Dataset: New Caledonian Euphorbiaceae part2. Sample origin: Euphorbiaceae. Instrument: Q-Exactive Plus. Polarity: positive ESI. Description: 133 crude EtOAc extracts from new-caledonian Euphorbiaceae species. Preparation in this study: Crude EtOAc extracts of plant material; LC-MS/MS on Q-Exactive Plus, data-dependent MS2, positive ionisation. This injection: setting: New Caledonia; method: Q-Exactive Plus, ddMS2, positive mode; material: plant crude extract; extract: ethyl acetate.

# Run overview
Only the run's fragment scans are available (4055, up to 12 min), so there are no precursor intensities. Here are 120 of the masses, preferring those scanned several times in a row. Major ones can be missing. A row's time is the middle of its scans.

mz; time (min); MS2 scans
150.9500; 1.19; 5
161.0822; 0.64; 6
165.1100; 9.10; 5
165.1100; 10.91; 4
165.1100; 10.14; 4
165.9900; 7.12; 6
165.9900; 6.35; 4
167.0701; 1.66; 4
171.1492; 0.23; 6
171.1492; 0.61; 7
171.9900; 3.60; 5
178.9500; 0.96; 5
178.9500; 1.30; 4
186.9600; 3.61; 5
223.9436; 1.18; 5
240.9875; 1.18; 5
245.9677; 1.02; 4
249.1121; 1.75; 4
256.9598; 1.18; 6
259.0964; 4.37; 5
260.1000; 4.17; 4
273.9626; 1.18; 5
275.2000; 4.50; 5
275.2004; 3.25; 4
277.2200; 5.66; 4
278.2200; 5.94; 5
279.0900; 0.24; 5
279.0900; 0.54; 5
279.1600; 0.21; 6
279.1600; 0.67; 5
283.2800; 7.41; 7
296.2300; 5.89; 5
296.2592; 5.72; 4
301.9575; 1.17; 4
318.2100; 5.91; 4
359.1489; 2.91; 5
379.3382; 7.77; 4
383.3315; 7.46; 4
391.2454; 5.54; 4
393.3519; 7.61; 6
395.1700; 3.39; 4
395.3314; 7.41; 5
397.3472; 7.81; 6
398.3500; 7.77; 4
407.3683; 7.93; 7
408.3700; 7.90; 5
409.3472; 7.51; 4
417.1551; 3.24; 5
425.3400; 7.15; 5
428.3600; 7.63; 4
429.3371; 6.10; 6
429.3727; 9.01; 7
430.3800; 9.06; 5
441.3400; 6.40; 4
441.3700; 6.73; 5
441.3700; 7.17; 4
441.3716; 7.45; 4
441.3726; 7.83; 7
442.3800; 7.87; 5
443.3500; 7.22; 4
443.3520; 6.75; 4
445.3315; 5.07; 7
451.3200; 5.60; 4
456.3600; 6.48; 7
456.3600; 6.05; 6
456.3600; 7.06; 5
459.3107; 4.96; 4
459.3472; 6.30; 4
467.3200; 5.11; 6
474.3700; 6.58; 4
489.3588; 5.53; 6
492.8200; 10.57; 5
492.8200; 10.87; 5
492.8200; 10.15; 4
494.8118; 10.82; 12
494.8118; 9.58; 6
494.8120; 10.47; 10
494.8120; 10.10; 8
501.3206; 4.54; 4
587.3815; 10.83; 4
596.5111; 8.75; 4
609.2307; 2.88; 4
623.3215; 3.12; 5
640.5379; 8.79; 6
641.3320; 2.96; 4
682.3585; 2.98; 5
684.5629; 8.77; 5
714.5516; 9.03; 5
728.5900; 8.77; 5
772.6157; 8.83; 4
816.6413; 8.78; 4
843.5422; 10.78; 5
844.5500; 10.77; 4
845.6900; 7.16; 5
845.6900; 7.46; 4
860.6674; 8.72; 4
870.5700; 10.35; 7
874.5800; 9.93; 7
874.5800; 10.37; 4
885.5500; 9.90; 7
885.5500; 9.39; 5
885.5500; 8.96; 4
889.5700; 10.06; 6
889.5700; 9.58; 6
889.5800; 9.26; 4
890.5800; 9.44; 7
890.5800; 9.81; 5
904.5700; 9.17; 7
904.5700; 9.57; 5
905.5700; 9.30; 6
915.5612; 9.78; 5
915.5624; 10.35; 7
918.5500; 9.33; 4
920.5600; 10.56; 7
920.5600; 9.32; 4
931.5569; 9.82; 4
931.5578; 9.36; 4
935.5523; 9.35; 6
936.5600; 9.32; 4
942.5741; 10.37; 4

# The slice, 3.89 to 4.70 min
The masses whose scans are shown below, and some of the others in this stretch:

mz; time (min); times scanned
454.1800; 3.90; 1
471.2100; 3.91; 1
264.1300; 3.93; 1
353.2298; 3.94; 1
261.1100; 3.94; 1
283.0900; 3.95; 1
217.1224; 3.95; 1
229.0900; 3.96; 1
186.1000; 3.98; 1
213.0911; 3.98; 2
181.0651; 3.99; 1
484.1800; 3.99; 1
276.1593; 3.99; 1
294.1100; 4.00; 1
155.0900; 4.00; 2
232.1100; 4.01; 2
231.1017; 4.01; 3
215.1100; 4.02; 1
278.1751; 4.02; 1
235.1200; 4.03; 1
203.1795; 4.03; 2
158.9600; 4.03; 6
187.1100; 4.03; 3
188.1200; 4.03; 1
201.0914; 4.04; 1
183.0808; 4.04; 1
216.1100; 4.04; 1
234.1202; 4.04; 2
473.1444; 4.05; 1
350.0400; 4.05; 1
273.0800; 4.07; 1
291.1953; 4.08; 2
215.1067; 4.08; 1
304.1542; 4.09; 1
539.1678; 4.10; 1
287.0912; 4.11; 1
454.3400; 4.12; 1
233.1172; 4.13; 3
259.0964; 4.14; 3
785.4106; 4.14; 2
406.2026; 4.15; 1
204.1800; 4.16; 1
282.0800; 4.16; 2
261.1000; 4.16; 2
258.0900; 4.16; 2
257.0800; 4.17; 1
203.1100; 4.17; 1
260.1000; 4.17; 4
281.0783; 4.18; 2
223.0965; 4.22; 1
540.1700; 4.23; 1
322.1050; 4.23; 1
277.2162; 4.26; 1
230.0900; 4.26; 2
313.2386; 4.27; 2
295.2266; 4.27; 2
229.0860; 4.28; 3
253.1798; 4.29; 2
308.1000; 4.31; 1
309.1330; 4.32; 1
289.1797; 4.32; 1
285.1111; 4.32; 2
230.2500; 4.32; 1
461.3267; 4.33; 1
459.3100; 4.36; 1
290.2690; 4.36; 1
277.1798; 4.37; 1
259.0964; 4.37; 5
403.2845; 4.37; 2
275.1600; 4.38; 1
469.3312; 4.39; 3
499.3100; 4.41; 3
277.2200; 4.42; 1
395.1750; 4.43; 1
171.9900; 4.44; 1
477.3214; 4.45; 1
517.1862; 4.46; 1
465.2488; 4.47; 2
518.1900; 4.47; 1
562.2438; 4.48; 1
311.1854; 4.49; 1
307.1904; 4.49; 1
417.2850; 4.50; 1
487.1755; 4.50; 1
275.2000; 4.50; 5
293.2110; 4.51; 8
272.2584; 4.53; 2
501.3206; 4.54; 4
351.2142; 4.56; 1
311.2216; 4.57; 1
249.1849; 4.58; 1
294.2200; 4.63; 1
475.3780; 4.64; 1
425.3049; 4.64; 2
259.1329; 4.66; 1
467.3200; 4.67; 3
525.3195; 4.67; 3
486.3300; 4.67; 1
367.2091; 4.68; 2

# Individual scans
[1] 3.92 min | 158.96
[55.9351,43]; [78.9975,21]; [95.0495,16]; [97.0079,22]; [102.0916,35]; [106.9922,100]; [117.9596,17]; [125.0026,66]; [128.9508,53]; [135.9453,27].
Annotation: Probably not a sample metabolite as such: calcium adduct ion, CaC4H2NO2Na+. Estimated probability 0.69.

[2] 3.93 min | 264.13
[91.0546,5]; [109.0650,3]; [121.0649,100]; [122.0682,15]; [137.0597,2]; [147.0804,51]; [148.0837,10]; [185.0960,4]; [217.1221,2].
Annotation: No annotation.

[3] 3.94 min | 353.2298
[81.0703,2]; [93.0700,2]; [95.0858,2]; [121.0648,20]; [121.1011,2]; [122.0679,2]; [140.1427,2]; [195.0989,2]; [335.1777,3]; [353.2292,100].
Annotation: By mass alone: 121.0648 C8H9O+, 95.0858 C7H11+, 93.0700 C7H9+, 81.0703 C6H9+.

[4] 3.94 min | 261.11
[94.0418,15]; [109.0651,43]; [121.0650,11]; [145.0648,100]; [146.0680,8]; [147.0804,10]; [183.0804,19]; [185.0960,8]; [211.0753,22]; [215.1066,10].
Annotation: By mass alone: 121.0650 C8H9O+, 109.0651 C7H9O+.

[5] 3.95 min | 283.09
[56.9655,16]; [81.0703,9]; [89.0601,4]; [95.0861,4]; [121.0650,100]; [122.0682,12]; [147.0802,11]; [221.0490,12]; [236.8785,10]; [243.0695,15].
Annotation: By mass alone: 81.0703 C6H9+.

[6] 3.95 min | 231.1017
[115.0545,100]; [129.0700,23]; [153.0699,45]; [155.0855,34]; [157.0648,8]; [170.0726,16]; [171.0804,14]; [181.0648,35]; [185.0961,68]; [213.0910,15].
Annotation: [M+H]+ of Kawain (C14H14O3); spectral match. COC1=CC(=O)OC(C=Cc2ccccc2)C1.
Annotated peaks: 115.0545 = C9H7+; 129.0700 = C10H9+; 153.0699 = C12H9+ (C2H6O3 lost); 155.0855 = C12H11+ (C2H4O3 lost); 157.0648 = C11H9O+ (C3H6O2 lost); 170.0726 = C12H10O+•; 171.0804 = C12H11O+ (C2H4O2 lost); 181.0648 = C13H9O+; 185.0961 = C13H13O+ (CH2O2 lost); 213.0910 = C14H13O2+ (H2O lost)

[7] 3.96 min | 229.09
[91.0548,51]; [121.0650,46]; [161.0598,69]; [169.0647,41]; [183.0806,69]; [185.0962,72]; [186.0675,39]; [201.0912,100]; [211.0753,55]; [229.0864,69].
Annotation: By mass alone: 121.0650 C8H9O+, 91.0548 C7H7+. Commonly read as 91.0548 (benzyl or tropylium), though other structures fit.

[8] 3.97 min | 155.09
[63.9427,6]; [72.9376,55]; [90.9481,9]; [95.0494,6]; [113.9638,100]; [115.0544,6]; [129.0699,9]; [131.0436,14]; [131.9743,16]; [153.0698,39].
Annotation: Reads as inorganic or metal-containing ion. Estimated probability 0.80.

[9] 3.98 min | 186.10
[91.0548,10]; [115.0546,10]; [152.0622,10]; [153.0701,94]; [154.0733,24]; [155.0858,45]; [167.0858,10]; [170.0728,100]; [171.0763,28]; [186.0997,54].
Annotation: By mass alone: 91.0548 C7H7+.

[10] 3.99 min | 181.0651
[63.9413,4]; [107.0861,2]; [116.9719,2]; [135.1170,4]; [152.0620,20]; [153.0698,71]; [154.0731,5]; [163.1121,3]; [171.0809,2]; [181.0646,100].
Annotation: No confident match or formula.

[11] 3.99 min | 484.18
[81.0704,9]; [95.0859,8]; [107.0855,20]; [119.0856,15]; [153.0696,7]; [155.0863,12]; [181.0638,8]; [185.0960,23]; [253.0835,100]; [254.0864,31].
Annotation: By mass alone: 155.0863 C12H11+, 119.0856 C9H11+, 107.0855 C8H11+, 95.0859 C7H11+, 81.0704 C6H9+.

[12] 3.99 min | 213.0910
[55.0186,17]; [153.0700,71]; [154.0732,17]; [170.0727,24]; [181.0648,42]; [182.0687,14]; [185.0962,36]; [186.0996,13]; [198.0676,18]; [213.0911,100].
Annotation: Elutes with scan 6, and together they fit one molecule, C14H14O3, as [M+H]+ there and [M+H-H2O]+ here. Going by this scan only: By mass alone: 55.0186 C3H3O+.

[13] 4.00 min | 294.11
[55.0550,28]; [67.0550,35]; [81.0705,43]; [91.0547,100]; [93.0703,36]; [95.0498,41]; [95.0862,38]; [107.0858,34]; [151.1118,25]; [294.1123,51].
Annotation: By mass alone: 151.1118 C10H15O+, 107.0858 C8H11+, 95.0862 C7H11+, 95.0498 C6H7O+, 93.0703 C7H9+, 91.0547 C7H7+, 81.0705 C6H9+, 67.0550 C5H7+, 55.0550 C4H7+. Commonly read as 91.0547 (benzyl or tropylium), though other structures fit.

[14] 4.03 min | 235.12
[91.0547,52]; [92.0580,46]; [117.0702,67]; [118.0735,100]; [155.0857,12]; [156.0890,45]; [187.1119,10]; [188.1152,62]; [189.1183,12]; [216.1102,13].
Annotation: By mass alone: 155.0857 C12H11+, 117.0702 C9H9+, 91.0547 C7H7+. Commonly read as 91.0547 (benzyl or tropylium), though other structures fit.

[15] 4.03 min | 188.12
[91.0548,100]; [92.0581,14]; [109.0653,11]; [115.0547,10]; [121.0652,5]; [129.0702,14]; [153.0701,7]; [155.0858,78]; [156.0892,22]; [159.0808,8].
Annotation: By mass alone: 129.0702 C10H9+, 121.0652 C8H9O+, 115.0547 C9H7+, 109.0653 C7H9O+, 91.0548 C7H7+. Commonly read as 91.0548 (benzyl or tropylium), though other structures fit.

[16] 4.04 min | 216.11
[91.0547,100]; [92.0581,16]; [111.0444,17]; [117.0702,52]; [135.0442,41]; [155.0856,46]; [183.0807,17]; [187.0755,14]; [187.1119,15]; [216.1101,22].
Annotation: The ion is C14H15O2+. The selected precursor is its M+1 isotope peak. Estimated probability 0.98.

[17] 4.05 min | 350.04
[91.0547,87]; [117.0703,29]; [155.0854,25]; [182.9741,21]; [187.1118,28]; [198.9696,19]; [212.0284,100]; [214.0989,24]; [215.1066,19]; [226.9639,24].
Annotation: By mass alone: 117.0703 C9H9+, 91.0547 C7H7+. Commonly read as 91.0547 (benzyl or tropylium), though other structures fit.

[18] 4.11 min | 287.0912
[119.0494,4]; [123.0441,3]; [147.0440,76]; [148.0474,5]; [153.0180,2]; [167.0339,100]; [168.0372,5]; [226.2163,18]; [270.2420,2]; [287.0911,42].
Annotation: Putatively Sakuranetin (C16H14O5, [M+H]+): COc1cc(O)c2c(c1)OC(c1ccc(O)cc1)CC2=O.
Annotated peaks: 119.0494 = C8H7O+; 123.0441 = C7H7O2+; 147.0440 = C9H7O2+; 167.0339 = C8H7O4+; 287.0911 = precursor

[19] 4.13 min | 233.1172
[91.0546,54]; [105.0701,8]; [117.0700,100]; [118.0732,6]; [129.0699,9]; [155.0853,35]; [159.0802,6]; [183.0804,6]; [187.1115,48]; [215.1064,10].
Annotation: Level 2: Dihydrokavain | C14H16O3 | [M+H]+ | COC1=CC(=O)OC(CCc2ccccc2)C1.
Annotated peaks: 91.0546 = C7H7+ benzyl/tropylium; 105.0701 = C8H9+; 117.0700 = C9H9+; 129.0699 = C10H9+; 155.0853 = C12H11+ (C2H6O3 lost); 159.0802 = C11H11O+ (C3H6O2 lost); 183.0804 = C13H11O+; 187.1115 = C13H15O+ (CH2O2 lost); 215.1064 = C14H15O2+ (H2O lost)

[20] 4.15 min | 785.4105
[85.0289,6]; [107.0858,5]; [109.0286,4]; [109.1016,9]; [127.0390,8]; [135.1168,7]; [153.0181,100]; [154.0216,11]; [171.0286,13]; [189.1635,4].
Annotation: By mass alone: 135.1168 C10H15+, 127.0390 C6H7O3+, 109.1016 C8H13+, 85.0289 C4H5O2+.

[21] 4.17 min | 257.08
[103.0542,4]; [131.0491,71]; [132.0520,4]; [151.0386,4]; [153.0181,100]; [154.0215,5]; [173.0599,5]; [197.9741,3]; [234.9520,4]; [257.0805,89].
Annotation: [M+H]+ of Pinocembrin (C15H12O4); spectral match. c1(C2CC(=O)c3c(O)cc(O)cc3O2)ccccc1.
Annotated peaks: 103.0542 = C8H7+; 131.0491 = C9H7O+; 151.0386 = C8H7O3+; 153.0181 = C7H5O4+; 173.0599 = C11H9O2+ (C4H4O2 lost); 257.0805 = precursor

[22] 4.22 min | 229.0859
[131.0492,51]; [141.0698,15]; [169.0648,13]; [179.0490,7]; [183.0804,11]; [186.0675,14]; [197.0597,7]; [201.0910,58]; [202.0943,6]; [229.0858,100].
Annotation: [M+H]+ of Desmethoxyyangonin (C14H12O3); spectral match. COc1cc(C=Cc2ccccc2)oc(=O)c1.
Annotated peaks: 131.0492 = C9H7O+ (C5H6O2 lost); 141.0698 = C11H9+ (C3H4O3 lost); 169.0648 = C12H9O+ (C2H4O2 lost); 179.0490 = C13H7O+; 183.0804 = C13H11O+ (CH2O2 lost); 186.0675 = C12H10O2+•; 197.0597 = C13H9O2+ (CH4O lost); 201.0910 = C13H13O2+ (CO lost); 229.0858 = precursor

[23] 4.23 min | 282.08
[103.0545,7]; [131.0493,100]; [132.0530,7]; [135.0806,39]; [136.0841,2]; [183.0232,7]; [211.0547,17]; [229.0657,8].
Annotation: By mass alone: 135.0806 C9H11O+, 103.0545 C8H7+.

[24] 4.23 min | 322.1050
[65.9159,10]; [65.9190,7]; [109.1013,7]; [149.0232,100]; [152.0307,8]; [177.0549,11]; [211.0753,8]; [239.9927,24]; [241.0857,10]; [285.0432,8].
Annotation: By mass alone: 109.1013 C8H13+.

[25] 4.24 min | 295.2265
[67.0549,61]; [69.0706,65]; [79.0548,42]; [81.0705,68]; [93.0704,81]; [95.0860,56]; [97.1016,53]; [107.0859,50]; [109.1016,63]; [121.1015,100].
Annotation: Tentative: FA 18:3;O (C18H30O3, [M+H]+).
Annotated peaks: 67.0549 = C5H7+; 69.0706 = C5H9+; 79.0548 = C6H7+; 81.0705 = C6H9+; 93.0704 = C7H9+; 95.0860 = C7H11+; 97.1016 = C7H13+; 107.0859 = C8H11+; 109.1016 = C8H13+

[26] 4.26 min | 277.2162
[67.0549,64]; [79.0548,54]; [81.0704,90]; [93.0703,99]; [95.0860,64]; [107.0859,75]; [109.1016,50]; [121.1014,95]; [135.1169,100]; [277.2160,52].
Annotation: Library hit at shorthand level: FA 18:3;O | C18H30O3 | [M+H-H2O]+. Only the carbons, unsaturation and extra oxygens of the chain are known.
Annotated peaks: 67.0549 = C5H7+; 79.0548 = C6H7+; 81.0704 = C6H9+; 93.0703 = C7H9+; 95.0860 = C7H11+; 107.0859 = C8H11+; 109.1016 = C8H13+; 135.1169 = C10H15+; 277.2160 = precursor

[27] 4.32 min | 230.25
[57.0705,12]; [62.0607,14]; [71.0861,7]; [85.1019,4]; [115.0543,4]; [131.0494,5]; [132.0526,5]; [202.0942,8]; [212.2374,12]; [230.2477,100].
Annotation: By mass alone: 85.1019 C6H13+, 71.0861 C5H11+, 62.0607 C2H8NO+, 57.0705 C4H9+.

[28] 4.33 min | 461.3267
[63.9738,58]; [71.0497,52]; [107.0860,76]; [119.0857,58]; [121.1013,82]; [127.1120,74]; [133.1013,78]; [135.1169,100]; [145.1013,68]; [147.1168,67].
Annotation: By mass alone: 147.1168 C11H15+, 145.1013 C11H13+, 135.1169 C10H15+, 127.1120 C8H15O+, 119.0857 C9H11+, 107.0860 C8H11+, 71.0497 C4H7O+.

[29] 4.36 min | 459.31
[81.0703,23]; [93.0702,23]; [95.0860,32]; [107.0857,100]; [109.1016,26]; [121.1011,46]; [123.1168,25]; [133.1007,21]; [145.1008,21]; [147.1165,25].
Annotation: By mass alone: 147.1165 C11H15+, 123.1168 C9H15+, 109.1016 C8H13+, 107.0857 C8H11+, 95.0860 C7H11+, 93.0702 C7H9+, 81.0703 C6H9+.

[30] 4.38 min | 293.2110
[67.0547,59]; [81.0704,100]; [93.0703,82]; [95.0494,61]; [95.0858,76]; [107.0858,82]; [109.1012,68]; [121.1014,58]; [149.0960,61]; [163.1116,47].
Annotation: [M+H-H2O]+ of FA 18:3;O2, C18H30O4; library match, given at the level the spectrum supports.
Annotated peaks: 67.0547 = C5H7+; 81.0704 = C6H9+; 93.0703 = C7H9+; 95.0494 = C6H7O+; 95.0858 = C7H11+; 107.0858 = C8H11+; 109.1012 = C8H13+; 149.0960 = C10H13O+; 163.1116 = C11H15O+

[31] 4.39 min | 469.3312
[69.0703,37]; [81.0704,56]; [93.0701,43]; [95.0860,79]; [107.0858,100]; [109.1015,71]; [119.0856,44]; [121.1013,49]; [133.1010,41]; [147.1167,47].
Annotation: C30H44O4, [M+H]+: C12(C)CCC3(C)CCC(C)(C(=O)O)CC3=C1CC(=O)C1C3(C)CCC(=O)C(C)(C)C3CCC12C or an isomer (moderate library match).
Annotated peaks: 69.0703 = C5H9+; 81.0704 = C6H9+; 93.0701 = C7H9+; 95.0860 = C7H11+; 107.0858 = C8H11+; 109.1015 = C8H13+; 119.0856 = C9H11+; 147.1167 = C11H15+

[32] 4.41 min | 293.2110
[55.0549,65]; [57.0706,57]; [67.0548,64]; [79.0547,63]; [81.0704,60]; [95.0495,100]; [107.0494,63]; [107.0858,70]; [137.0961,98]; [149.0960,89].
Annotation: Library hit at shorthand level: FA 18:3;O2 | C18H30O4 | [M+H-H2O]+. Only the carbons, unsaturation and extra oxygens of the chain are known.
Annotated peaks: 55.0549 = C4H7+; 57.0706 = C4H9+; 67.0548 = C5H7+; 79.0547 = C6H7+; 81.0704 = C6H9+; 95.0495 = C6H7O+; 107.0494 = C7H7O+; 107.0858 = C8H11+; 137.0961 = C9H13O+; 149.0960 = C10H13O+

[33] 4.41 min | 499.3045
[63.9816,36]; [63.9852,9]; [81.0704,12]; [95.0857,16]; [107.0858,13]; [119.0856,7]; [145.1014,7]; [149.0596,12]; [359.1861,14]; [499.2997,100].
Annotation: By mass alone: 145.1014 C11H13+, 119.0856 C9H11+, 107.0858 C8H11+, 95.0857 C7H11+, 81.0704 C6H9+.

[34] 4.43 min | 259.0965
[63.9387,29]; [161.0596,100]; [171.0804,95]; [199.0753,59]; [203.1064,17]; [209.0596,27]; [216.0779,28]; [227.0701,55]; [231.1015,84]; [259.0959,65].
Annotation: Putatively Yangonin (C15H14O4, [M+H]+): COc1ccc(C=Cc2cc(OC)cc(=O)o2)cc1.
Annotated peaks: 161.0596 = C10H9O2+ (C5H6O2 lost); 171.0804 = C12H11O+ (C3H4O3 lost); 199.0753 = C13H11O2+ (C2H4O2 lost); 203.1064 = C13H15O2+ (C2O2 lost); 209.0596 = C14H9O2+; 216.0779 = C13H12O3+•; 227.0701 = C14H11O3+ (CH4O lost); 231.1015 = C14H15O3+ (CO lost); 259.0959 = precursor

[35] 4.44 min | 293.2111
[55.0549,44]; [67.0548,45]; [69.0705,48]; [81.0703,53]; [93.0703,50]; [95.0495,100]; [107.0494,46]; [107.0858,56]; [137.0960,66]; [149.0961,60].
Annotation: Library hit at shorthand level: FA 18:3;O2 | C18H30O4 | [M+H-H2O]+.
Annotated peaks: 55.0549 = C4H7+; 67.0548 = C5H7+; 69.0705 = C5H9+; 81.0703 = C6H9+; 93.0703 = C7H9+; 95.0495 = C6H7O+; 107.0494 = C7H7O+; 107.0858 = C8H11+; 137.0960 = C9H13O+; 149.0961 = C10H13O+

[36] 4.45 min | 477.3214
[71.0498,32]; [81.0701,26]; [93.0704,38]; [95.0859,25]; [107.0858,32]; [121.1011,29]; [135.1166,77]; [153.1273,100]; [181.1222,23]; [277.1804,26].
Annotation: By mass alone: 135.1166 C10H15+, 107.0858 C8H11+, 95.0859 C7H11+, 93.0704 C7H9+, 81.0701 C6H9+, 71.0498 C4H7O+.

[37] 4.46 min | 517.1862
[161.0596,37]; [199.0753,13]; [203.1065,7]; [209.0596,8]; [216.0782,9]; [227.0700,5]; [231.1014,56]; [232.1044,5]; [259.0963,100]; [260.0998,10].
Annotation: Possibly a dimer of the ion at 259.0963. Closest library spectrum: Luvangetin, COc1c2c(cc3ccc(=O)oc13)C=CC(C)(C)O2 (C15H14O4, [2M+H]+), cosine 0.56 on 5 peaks; too weak to name it.

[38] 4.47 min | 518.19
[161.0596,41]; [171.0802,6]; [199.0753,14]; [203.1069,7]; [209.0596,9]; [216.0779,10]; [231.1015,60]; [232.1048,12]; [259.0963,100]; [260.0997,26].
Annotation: Ion formula probably C30H29O8+. The selected precursor is its M+1 isotope peak. Estimated probability 0.88.

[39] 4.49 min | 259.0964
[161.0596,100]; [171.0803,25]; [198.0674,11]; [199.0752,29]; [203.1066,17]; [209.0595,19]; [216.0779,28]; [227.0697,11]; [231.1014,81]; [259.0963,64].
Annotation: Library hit: Yangonin; C15H14O4; [M+H]+; C(=Cc1ccc(OC)cc1)c1cc(OC)cc(=O)o1.
Annotated peaks: 161.0596 = C10H9O2+ (C5H6O2 lost); 171.0803 = C12H11O+ (C3H4O3 lost); 198.0674 = C13H10O2+•; 199.0752 = C13H11O2+ (C2H4O2 lost); 203.1066 = C13H15O2+ (C2O2 lost); 209.0595 = C14H9O2+; 216.0779 = C13H12O3+•; 231.1014 = C14H15O3+ (CO lost); 259.0963 = precursor

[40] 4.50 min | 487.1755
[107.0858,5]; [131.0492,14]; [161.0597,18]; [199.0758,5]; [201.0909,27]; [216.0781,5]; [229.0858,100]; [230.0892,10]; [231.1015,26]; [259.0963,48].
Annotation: By mass alone: 107.0858 C8H11+.

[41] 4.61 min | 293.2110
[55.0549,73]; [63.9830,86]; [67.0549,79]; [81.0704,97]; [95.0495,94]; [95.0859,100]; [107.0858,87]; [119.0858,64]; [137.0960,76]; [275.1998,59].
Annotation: C18H30O4, seen as [M+H-H2O]+: FA 18:3;O2. Only the carbons, unsaturation and extra oxygens of the chain are known.
Annotated peaks: 55.0549 = C4H7+; 67.0549 = C5H7+; 81.0704 = C6H9+; 95.0495 = C6H7O+; 95.0859 = C7H11+; 107.0858 = C8H11+; 119.0858 = C9H11+; 137.0960 = C9H13O+

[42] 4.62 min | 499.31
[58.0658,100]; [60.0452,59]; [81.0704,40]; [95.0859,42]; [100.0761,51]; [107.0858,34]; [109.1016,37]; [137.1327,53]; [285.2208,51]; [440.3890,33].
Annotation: By mass alone: 137.1327 C10H17+, 109.1016 C8H13+, 107.0858 C8H11+, 100.0761 C5H10NO+, 95.0859 C7H11+, 81.0704 C6H9+, 60.0452 C2H6NO+, 58.0658 C3H8N+.

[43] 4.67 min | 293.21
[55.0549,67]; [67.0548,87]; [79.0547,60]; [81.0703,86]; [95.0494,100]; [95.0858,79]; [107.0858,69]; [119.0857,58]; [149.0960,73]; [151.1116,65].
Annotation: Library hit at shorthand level: FA 18:3;O2 | C18H30O4 | [M+H-H2O]+.
Annotated peaks: 55.0549 = C4H7+; 67.0548 = C5H7+; 79.0547 = C6H7+; 81.0703 = C6H9+; 95.0494 = C6H7O+; 95.0858 = C7H11+; 107.0858 = C8H11+; 119.0857 = C9H11+; 149.0960 = C10H13O+; 151.1116 = C10H15O+

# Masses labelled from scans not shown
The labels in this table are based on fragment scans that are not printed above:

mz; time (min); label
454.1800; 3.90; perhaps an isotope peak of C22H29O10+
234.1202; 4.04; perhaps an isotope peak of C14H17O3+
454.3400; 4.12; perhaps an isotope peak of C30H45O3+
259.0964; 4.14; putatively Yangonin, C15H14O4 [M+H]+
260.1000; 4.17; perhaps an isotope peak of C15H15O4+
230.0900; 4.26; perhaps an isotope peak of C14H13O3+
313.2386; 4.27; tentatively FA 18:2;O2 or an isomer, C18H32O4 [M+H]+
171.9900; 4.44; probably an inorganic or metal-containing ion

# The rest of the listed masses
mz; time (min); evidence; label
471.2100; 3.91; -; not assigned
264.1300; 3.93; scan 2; not assigned
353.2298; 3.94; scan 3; not assigned
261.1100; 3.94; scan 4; not assigned
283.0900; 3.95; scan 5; not assigned
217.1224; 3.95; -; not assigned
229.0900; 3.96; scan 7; not assigned
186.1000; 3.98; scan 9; not assigned
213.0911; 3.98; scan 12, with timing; probably [M+H-H2O]+ of the molecule that gives 231.1017 (putatively Kawain)
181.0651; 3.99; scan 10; not assigned
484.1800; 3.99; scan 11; not assigned
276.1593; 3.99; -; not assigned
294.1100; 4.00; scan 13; not assigned
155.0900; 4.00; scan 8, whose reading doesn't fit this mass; not assigned
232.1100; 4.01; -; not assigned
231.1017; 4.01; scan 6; putatively Kawain, C14H14O3 [M+H]+
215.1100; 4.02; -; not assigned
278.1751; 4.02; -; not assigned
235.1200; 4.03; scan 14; not assigned
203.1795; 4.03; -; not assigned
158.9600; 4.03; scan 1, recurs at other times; probably a calcium adduct ion (perhaps background, or a peak's tail)
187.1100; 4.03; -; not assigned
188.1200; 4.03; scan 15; not assigned
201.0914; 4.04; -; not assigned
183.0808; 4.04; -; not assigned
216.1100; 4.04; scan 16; perhaps an isotope peak of C14H15O2+
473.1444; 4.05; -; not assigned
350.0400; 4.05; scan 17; not assigned
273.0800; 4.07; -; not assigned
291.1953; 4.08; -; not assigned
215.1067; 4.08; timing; probably [M+H-H2O]+ of the molecule that gives 233.1172 (putatively Dihydrokavain)
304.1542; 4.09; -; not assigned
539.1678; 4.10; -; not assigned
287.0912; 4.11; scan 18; putatively Sakuranetin, C16H14O5 [M+H]+
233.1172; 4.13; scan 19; putatively Dihydrokavain, C14H16O3 [M+H]+
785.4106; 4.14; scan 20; not assigned
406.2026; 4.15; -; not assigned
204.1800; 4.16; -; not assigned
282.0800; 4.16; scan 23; not assigned
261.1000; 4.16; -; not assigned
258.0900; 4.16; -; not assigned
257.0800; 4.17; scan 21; putatively Pinocembrin, C15H12O4 [M+H]+
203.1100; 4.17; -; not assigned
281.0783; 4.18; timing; probably [M+Na]+ of the molecule that gives 259.0964 (putatively Yangonin)
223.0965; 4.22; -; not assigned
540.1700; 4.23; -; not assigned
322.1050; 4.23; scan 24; not assigned
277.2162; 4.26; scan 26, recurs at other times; putatively FA 18:3;O, C18H30O3 [M+H-H2O]+ (perhaps background, or a peak's tail)
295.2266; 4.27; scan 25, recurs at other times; tentatively FA 18:3;O or an isomer, C18H30O3 [M+H]+ (perhaps background, or a peak's tail)
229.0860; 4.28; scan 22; putatively Desmethoxyyangonin, C14H12O3 [M+H]+
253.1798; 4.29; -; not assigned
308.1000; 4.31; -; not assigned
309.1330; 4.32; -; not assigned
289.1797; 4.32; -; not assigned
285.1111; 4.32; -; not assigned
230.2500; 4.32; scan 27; not assigned
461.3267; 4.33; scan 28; not assigned
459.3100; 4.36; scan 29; not assigned
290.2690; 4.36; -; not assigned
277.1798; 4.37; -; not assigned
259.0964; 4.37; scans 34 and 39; putatively Yangonin, C15H14O4 [M+H]+
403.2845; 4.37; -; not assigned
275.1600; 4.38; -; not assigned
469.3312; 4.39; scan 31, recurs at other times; tentatively CC1(C(=O)O)CCC2(C)CCC3(C)C(=C2C1)CC(=O)C1C2(C)CCC(=O)C(C)(C)C2CCC13C or an isomer, C30H44O4 [M+H]+ (perhaps background, or a peak's tail)
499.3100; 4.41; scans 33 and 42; not assigned
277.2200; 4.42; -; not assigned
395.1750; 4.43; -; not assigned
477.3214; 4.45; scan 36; not assigned
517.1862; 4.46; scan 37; not assigned
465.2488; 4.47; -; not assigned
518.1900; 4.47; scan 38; perhaps an isotope peak of C30H29O8+
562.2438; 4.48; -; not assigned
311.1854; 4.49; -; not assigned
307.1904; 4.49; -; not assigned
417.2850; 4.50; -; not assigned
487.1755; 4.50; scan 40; not assigned
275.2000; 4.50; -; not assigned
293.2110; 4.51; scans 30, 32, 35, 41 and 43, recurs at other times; putatively FA 18:3;O2, C18H30O4 [M+H-H2O]+ (perhaps background, or a peak's tail)
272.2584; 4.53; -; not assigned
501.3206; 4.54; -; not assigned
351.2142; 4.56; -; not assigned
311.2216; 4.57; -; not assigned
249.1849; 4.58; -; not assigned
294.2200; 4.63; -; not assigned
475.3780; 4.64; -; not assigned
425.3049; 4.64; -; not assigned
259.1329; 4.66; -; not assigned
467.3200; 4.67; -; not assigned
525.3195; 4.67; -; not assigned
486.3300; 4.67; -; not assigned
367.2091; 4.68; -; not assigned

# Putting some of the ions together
- At 4.01 min, 2 masses probably come from one molecule, putatively Kawain (C14H14O3): 231.1017 [M+H]+ and 213.0911 [M+H-H2O]+.
- At 4.13 min, 2 masses probably come from one molecule, putatively Dihydrokavain (C14H16O3): 233.1172 [M+H]+ and 215.1067 [M+H-H2O]+.
- At 4.14 min, 2 masses probably come from one molecule, putatively Yangonin (C15H14O4): 259.0964 [M+H]+ and 281.0783 [M+Na]+.